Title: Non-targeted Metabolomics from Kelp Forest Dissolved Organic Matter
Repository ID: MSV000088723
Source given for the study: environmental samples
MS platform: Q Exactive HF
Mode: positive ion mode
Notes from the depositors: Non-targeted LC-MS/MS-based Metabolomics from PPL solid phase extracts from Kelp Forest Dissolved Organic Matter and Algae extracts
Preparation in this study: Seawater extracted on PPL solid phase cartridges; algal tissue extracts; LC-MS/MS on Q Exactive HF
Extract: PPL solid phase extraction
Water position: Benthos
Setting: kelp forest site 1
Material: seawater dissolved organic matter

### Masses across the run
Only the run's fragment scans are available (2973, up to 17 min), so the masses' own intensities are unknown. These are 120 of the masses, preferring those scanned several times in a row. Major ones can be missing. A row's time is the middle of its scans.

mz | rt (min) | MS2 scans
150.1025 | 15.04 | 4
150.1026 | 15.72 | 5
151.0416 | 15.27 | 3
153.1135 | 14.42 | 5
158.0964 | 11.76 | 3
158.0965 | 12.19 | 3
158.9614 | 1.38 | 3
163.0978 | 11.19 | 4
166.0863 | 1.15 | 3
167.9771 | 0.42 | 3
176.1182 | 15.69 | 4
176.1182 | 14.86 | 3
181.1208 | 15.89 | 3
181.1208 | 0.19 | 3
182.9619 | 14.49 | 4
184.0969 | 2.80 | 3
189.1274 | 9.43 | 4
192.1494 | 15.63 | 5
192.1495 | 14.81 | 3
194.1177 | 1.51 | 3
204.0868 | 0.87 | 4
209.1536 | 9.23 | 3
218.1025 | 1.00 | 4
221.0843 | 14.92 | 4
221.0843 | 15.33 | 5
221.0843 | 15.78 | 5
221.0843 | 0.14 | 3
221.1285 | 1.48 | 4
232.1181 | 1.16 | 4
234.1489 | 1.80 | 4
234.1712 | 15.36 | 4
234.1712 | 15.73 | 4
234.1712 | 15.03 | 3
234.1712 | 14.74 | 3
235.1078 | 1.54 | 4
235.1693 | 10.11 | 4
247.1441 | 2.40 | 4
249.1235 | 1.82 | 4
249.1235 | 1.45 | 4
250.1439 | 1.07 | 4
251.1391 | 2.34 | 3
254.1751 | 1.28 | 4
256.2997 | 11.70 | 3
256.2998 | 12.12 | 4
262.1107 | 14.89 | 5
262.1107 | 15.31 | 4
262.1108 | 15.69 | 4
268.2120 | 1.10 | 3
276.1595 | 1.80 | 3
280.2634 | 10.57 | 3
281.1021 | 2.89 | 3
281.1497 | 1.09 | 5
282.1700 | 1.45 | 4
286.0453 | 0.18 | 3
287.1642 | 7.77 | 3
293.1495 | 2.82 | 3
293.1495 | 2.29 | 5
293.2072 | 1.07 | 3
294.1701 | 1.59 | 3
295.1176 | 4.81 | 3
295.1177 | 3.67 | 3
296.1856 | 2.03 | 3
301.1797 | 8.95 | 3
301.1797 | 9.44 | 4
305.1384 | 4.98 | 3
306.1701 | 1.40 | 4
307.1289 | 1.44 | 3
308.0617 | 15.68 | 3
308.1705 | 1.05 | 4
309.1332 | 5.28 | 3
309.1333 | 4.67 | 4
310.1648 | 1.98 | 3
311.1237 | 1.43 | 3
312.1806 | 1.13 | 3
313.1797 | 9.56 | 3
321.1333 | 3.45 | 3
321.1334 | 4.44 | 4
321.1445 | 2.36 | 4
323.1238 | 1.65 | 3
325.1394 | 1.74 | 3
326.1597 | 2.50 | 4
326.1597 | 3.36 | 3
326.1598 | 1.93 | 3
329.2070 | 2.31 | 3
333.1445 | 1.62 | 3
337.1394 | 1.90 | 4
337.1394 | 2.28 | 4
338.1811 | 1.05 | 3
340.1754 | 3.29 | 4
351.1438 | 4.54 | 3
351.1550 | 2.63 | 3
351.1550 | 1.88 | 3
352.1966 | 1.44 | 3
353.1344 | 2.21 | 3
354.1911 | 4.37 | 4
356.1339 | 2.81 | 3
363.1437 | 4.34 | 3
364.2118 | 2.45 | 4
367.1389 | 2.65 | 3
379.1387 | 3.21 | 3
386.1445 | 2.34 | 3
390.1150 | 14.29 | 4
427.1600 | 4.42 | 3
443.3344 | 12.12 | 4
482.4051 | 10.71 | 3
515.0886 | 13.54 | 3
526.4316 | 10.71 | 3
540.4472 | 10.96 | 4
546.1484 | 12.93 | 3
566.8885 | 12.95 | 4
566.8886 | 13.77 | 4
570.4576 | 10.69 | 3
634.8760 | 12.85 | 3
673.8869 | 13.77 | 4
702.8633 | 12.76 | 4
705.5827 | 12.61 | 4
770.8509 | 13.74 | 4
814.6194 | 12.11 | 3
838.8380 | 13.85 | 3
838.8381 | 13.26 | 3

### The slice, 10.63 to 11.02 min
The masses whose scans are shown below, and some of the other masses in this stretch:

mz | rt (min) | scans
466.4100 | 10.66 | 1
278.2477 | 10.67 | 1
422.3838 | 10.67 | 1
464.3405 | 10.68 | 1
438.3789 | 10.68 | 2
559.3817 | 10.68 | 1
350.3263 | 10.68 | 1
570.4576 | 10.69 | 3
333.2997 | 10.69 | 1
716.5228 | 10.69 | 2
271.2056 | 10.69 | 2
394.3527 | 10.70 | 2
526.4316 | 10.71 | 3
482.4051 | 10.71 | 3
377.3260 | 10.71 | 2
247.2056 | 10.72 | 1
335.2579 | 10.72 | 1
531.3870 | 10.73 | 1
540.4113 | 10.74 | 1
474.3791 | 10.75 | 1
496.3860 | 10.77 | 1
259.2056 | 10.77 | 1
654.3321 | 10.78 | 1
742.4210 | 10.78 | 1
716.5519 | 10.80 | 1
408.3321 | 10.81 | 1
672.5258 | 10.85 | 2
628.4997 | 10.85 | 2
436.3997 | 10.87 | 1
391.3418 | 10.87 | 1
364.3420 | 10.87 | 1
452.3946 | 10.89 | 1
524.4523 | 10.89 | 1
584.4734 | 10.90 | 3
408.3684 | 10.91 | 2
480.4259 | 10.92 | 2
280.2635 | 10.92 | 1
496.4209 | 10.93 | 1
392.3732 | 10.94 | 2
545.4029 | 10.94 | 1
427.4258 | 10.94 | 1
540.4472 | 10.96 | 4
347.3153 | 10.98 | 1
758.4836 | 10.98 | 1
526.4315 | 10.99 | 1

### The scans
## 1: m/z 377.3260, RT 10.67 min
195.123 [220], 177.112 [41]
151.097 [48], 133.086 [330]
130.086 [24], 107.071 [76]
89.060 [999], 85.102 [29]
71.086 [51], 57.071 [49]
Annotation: Tentatively 2-[2-[2-(2-tridecoxyethoxy)ethoxy]ethoxy]ethanol, CCCCCCCCCCCCCOCCOCCOCCOCCO or a related isomer (C21H44O5, [M+H]+). (p = 0.58). Likely class: Organooxygen compounds.
Fragment ions: 57.071: C4H9+; 71.086: C5H11+; 107.071: C4H11O3+; 151.097: C6H15O4+; 195.123: C8H19O5+

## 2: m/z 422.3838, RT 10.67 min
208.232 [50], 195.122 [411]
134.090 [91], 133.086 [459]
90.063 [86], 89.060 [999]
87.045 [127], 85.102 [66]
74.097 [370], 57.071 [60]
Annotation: Best ion formula, uncertain: C23H52NO5+. (p = 0.80). Likely class: Organooxygen compounds.
Fragment ions: 57.071: C4H9+; 85.102: C6H13+; 87.045: C4H7O2+; 195.122: C8H19O5+

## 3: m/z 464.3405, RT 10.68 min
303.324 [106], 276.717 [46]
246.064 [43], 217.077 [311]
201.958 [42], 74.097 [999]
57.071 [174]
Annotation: Fragments with one fitting formula: 74.097 C4H12N+. Ranked ion formulas (unconfirmed): C24H50NO5S+, score 0.18.

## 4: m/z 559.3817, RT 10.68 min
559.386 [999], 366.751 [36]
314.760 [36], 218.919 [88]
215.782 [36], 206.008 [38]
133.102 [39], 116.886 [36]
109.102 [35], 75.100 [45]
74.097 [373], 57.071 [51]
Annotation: The ion is C28H56NaO9+. This ion alone may not settle the call.

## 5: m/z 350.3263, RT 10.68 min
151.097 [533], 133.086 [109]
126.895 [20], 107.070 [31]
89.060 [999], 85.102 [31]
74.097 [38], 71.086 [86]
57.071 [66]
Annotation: Tentatively 2-[2-(2-tridecoxyethoxy)ethoxy]ethanol, CCCCCCCCCCCCCOCCOCCOCCO or a related isomer (C19H40O4, [M+NH4]+). (p = 0.57). Likely class: Organooxygen compounds.
Fragment ions: 57.071: C4H9+; 71.086: C5H11+; 151.097: C6H15O4+

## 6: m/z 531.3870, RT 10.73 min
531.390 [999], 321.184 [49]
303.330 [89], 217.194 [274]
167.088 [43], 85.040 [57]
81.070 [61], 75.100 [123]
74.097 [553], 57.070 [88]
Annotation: The ion is C27H56NaO8+. This ion alone may not settle the call.

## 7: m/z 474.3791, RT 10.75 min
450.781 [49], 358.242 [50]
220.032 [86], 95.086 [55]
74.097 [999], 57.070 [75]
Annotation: Ranked ion formulas (unconfirmed): C26H52NO6+, score 0.81. Under C26H52NO6+: fragments: 95.086 C7H11+, 74.097 C4H12N+, 57.070 C4H9+.

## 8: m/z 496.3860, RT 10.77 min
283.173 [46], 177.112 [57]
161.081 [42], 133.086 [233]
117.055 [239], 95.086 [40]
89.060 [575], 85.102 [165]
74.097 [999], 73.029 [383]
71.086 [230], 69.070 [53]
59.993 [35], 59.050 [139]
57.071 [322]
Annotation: Fragments with one fitting formula: 117.055 C5H9O3+, 89.060 C4H9O2+, 85.102 C6H13+, 74.097 C4H12N+, 73.029 C3H5O2+, 69.070 C5H9+. Often a marker: 89.060 (polyethylene glycol unit); isomers are possible.

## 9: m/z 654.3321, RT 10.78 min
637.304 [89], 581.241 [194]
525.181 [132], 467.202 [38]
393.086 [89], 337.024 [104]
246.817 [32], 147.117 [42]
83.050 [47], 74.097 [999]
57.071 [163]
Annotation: Best ion formula, uncertain: C33H54NO8P2+. A better scan would help confirm this. (p = 0.76).
Fragment ions: 57.071: C4H9+; 83.050: C5H7O+; 147.117: C11H15+; 337.024: C11H15O8P2+; 525.181: C25H35O8P2+

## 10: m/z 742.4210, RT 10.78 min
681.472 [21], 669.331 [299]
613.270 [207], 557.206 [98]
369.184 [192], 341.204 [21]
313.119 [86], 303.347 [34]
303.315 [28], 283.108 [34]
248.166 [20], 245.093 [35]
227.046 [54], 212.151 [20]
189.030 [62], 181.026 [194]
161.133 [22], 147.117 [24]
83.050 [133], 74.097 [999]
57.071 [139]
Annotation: Fragments with one fitting formula: 83.050 C5H7O+, 74.097 C4H12N+.

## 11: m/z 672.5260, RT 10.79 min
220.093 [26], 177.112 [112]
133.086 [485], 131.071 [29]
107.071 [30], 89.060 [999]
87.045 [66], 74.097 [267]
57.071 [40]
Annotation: Best ion formula, uncertain: C34H74NO11+. (p = 0.87). Likely class: Organooxygen compounds.
Fragment ions: 57.071: C4H9+; 87.045: C4H7O2+; 89.060: C4H9O2+; 133.086: C6H13O3+; 177.112: C8H17O4+

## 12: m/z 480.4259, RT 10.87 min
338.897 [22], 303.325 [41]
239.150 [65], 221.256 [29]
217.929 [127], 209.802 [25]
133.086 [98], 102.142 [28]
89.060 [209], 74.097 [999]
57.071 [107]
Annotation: Best ion formula, uncertain: C26H58NO6+. (p = 0.87). Likely class: Organooxygen compounds.
Fragment ions: 57.071: C4H9+; 239.150: C10H23O6+

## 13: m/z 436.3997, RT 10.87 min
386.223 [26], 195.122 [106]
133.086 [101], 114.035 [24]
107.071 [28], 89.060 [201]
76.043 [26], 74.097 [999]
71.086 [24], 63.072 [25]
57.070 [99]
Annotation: Best ion formula, uncertain: C24H54NO5+. (p = 0.87). Likely class: Organooxygen compounds.
Fragment ions: 57.070: C4H9+; 195.122: C8H19O5+

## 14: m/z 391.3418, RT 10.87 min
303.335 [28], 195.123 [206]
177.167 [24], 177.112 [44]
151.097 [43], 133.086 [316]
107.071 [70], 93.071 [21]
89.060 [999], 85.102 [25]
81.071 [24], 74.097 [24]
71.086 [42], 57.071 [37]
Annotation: Likely 2-[2-[2-(2-tetradecoxyethoxy)ethoxy]ethoxy]ethanol, CCCCCCCCCCCCCCOCCOCCOCCOCCO or a close isomer (C22H46O5, [M+H]+). (p = 0.72). Likely class: Organooxygen compounds.
Fragment ions: 71.086: C5H11+; 107.071: C4H11O3+; 151.097: C6H15O4+; 195.123: C8H19O5+

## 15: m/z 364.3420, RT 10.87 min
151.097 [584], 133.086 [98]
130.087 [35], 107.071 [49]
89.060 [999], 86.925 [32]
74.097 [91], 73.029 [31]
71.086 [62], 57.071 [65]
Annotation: Tentatively 2-[2-(2-tetradecoxyethoxy)ethoxy]ethanol, CCCCCCCCCCCCCCOCCOCCOCCO or a related isomer (C20H42O4, [M+NH4]+). (p = 0.51). Likely class: Organooxygen compounds.
Fragment ions: 57.071: C4H9+; 71.086: C5H11+; 107.071: C4H11O3+; 151.097: C6H15O4+

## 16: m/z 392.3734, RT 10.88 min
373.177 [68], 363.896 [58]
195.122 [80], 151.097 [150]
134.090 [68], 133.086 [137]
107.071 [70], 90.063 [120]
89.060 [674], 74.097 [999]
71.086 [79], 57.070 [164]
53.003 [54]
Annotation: Best ion formula, uncertain: C22H50NO4+. (p = 0.89). Likely class: Organooxygen compounds.
Fragment ions: 53.003: C3HO+; 57.070: C4H9+; 71.086: C5H11+; 107.071: C4H11O3+; 151.097: C6H15O4+

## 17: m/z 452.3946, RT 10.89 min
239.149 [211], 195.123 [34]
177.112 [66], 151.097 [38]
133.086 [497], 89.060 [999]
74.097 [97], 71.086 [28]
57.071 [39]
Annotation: Likely CCCCCCCCCCCCCCOCCOCCOCCOCCOCCO or a close isomer (C24H50O6, [M+NH4]+). (p = 0.74). Likely class: Organooxygen compounds.
Fragment ions: 239.149: C10H23O6+

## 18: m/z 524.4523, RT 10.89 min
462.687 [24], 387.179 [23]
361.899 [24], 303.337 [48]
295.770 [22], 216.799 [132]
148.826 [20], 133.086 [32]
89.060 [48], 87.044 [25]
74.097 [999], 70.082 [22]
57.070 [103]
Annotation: Best ion formula, uncertain: C28H62NO7+. A better scan would help confirm this. (p = 0.81).
Fragment ions: 57.070: C4H9+

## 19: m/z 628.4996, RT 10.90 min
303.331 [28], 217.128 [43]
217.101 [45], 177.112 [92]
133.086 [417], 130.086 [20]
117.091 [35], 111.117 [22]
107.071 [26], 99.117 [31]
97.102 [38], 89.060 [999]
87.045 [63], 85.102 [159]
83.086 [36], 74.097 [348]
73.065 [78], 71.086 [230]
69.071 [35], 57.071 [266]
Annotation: Best ion formula, uncertain: C32H70NO10+. (p = 0.88). Likely class: Organooxygen compounds.
Fragment ions: 57.071: C4H9+; 71.086: C5H11+; 73.065: C4H9O+; 85.102: C6H13+; 87.045: C4H7O2+; 89.060: C4H9O2+; 133.086: C6H13O3+; 177.112: C8H17O4+

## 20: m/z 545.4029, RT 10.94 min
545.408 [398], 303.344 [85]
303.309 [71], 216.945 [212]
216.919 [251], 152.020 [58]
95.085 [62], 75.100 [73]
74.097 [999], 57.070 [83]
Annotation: Best ion formula, uncertain: C28H58NaO8+. This ion alone may not settle the call. Much of the strong signal is not assigned to this ion.

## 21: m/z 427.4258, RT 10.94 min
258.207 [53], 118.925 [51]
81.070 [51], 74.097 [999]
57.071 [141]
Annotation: Ranked ion formulas (unconfirmed): C26H55N2O2+, score 0.50. If right, neutral C26H54N2O2, [M+H]+. Under C26H55N2O2+: fragment formulas: 81.070 C6H9+, 74.097 C4H12N+, 57.071 C4H9+.

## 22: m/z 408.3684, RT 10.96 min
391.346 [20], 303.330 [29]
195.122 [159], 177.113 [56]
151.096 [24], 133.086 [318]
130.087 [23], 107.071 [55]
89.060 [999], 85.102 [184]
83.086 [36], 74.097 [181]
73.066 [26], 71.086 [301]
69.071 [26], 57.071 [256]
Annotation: Comes out with scan 14, and together they fit one molecule, C22H46O5, as [M+H]+ there and [M+NH4]+ here. Tentatively 2-[2-[2-(2-tetradecoxyethoxy)ethoxy]ethoxy]ethanol, CCCCCCCCCCCCCCOCCOCCOCCOCCO or a related isomer (C22H46O5, [M+NH4]+). (p = 0.62). Likely class: Organooxygen compounds.
Fragment ions: 57.071: C4H9+; 71.086: C5H11+; 85.102: C6H13+; 107.071: C4H11O3+

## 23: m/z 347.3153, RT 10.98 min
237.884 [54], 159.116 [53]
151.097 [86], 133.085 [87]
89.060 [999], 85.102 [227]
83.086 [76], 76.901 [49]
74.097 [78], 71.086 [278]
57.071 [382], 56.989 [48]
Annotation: Likely 2-[2-(2-tetradecoxyethoxy)ethoxy]ethanol, CCCCCCCCCCCCCCOCCOCCOCCO or a close isomer (C20H42O4, [M+H]+). (p = 0.70). Likely class: Organooxygen compounds.
Fragment ions: 57.071: C4H9+; 71.086: C5H11+; 83.086: C6H11+; 85.102: C6H13+; 151.097: C6H15O4+

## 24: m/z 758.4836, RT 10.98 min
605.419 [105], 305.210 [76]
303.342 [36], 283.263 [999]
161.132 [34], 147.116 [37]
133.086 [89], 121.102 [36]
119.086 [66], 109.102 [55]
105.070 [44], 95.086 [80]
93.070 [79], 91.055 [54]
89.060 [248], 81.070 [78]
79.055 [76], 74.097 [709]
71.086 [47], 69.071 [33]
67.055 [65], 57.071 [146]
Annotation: Ranked ion formulas (unconfirmed): C43H68NO10+, score 0.62. If right, neutral C43H67NO10, [M+H]+. Under C43H68NO10+: assigned product ions: 283.263 C18H35O2+, 119.086 C9H11+, 109.102 C8H13+, 105.070 C8H9+, 95.086 C7H11+, 93.070 C7H9+, 91.055 C7H7+, 81.070 C6H9+, 79.055 C6H7+, 74.097 C4H12N+, 71.086 C5H11+, 67.055 C5H7+, 57.071 C4H9+.

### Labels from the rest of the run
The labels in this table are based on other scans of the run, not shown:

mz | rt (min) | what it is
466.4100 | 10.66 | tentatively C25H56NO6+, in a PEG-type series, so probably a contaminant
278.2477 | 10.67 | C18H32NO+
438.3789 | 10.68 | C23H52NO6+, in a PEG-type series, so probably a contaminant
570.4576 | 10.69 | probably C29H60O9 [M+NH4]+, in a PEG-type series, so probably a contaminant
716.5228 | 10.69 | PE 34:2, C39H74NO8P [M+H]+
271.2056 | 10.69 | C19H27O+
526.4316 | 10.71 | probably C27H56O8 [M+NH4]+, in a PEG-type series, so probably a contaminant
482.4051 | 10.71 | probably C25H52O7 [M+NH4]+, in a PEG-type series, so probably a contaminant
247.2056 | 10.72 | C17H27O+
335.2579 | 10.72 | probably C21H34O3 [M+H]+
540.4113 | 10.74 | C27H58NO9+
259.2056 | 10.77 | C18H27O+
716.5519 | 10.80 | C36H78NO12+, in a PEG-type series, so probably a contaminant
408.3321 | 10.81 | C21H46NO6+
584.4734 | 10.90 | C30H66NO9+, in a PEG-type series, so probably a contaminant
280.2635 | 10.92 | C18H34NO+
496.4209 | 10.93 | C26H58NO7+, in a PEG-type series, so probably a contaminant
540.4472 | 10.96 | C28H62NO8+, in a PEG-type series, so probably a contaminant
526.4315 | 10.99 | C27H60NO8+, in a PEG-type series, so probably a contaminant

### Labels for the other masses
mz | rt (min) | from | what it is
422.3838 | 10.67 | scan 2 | tentatively C23H52NO5+, in a PEG-type series, so probably a contaminant
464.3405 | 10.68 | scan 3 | unassigned
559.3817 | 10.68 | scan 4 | probably C28H56NaO9+
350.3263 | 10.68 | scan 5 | tentatively 2-[2-(2-tridecoxyethoxy)ethoxy]ethanol or an isomer, C19H40O4 [M+NH4]+, usually a lab contaminant
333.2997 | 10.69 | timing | probably [M+H]+ of the molecule that gives 350.3263 (tentatively 2-[2-(2-tridecoxyethoxy)ethoxy]ethanol or an isomer), usually a lab contaminant
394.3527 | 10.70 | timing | probably [M+NH4]+ of the molecule that gives 377.3260 (C21H44O5), usually a lab contaminant
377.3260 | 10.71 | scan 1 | tentatively 2-[2-[2-(2-tridecoxyethoxy)ethoxy]ethoxy]ethanol or an isomer, C21H44O5 [M+H]+, usually a lab contaminant
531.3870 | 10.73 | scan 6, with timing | probably [M+Na]+ of the molecule that gives 526.4316 (C27H56O8), in a PEG-type series, so probably a contaminant
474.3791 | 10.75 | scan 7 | unassigned
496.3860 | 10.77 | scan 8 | unassigned
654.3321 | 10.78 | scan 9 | tentatively C33H54NO8P2+
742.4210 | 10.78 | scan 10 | unassigned
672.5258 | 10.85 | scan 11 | tentatively C34H74NO11+, in a PEG-type series, so probably a contaminant
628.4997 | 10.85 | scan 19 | tentatively C32H70NO10+, in a PEG-type series, so probably a contaminant
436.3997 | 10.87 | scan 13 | tentatively C24H54NO5+, in a PEG-type series, so probably a contaminant
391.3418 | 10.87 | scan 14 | likely 2-[2-[2-(2-tetradecoxyethoxy)ethoxy]ethoxy]ethanol or an isomer, C22H46O5 [M+H]+, usually a lab contaminant
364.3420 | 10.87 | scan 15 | tentatively 2-[2-(2-tetradecoxyethoxy)ethoxy]ethanol or an isomer, C20H42O4 [M+NH4]+, usually a lab contaminant
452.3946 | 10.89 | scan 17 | likely CCCCCCCCCCCCCCOCCOCCOCCOCCOCCO or an isomer, C24H50O6 [M+NH4]+, usually a lab contaminant
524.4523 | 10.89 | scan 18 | tentatively C28H62NO7+, in a PEG-type series, so probably a contaminant
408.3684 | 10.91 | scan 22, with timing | probably [M+NH4]+ of the molecule that gives 391.3418 (C22H46O5), usually a lab contaminant
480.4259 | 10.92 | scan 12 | tentatively C26H58NO6+, in a PEG-type series, so probably a contaminant
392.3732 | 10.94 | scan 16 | tentatively C22H50NO4+, in a PEG-type series, so probably a contaminant
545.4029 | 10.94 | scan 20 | tentatively C28H58NaO8+ (the spectrum may be mixed)
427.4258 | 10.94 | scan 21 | unassigned
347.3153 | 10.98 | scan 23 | likely 2-[2-(2-tetradecoxyethoxy)ethoxy]ethanol or an isomer, C20H42O4 [M+H]+, usually a lab contaminant
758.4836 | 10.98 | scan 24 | unassigned

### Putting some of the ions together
- At 10.68 min, 2 masses probably come from one molecule, tentatively 2-[2-(2-tridecoxyethoxy)ethoxy]ethanol or an isomer (C19H40O4), usually a lab contaminant: 350.3263 [M+NH4]+ and 333.2997 [M+H]+.
- At 10.71 min, 2 masses probably come from one molecule, C27H56O8, in a PEG-type series, so probably a contaminant: 526.4316 [M+NH4]+ and 531.3870 [M+Na]+.
- At 10.71 min, 2 masses probably come from one molecule, tentatively 2-[2-[2-(2-tridecoxyethoxy)ethoxy]ethoxy]ethanol or an isomer (C21H44O5), usually a lab contaminant: 377.3260 [M+H]+ and 394.3527 [M+NH4]+.
- At 10.87 min, 2 masses probably come from one molecule, likely 2-[2-[2-(2-tetradecoxyethoxy)ethoxy]ethoxy]ethanol or an isomer (C22H46O5), usually a lab contaminant: 391.3418 [M+H]+ and 408.3684 [M+NH4]+.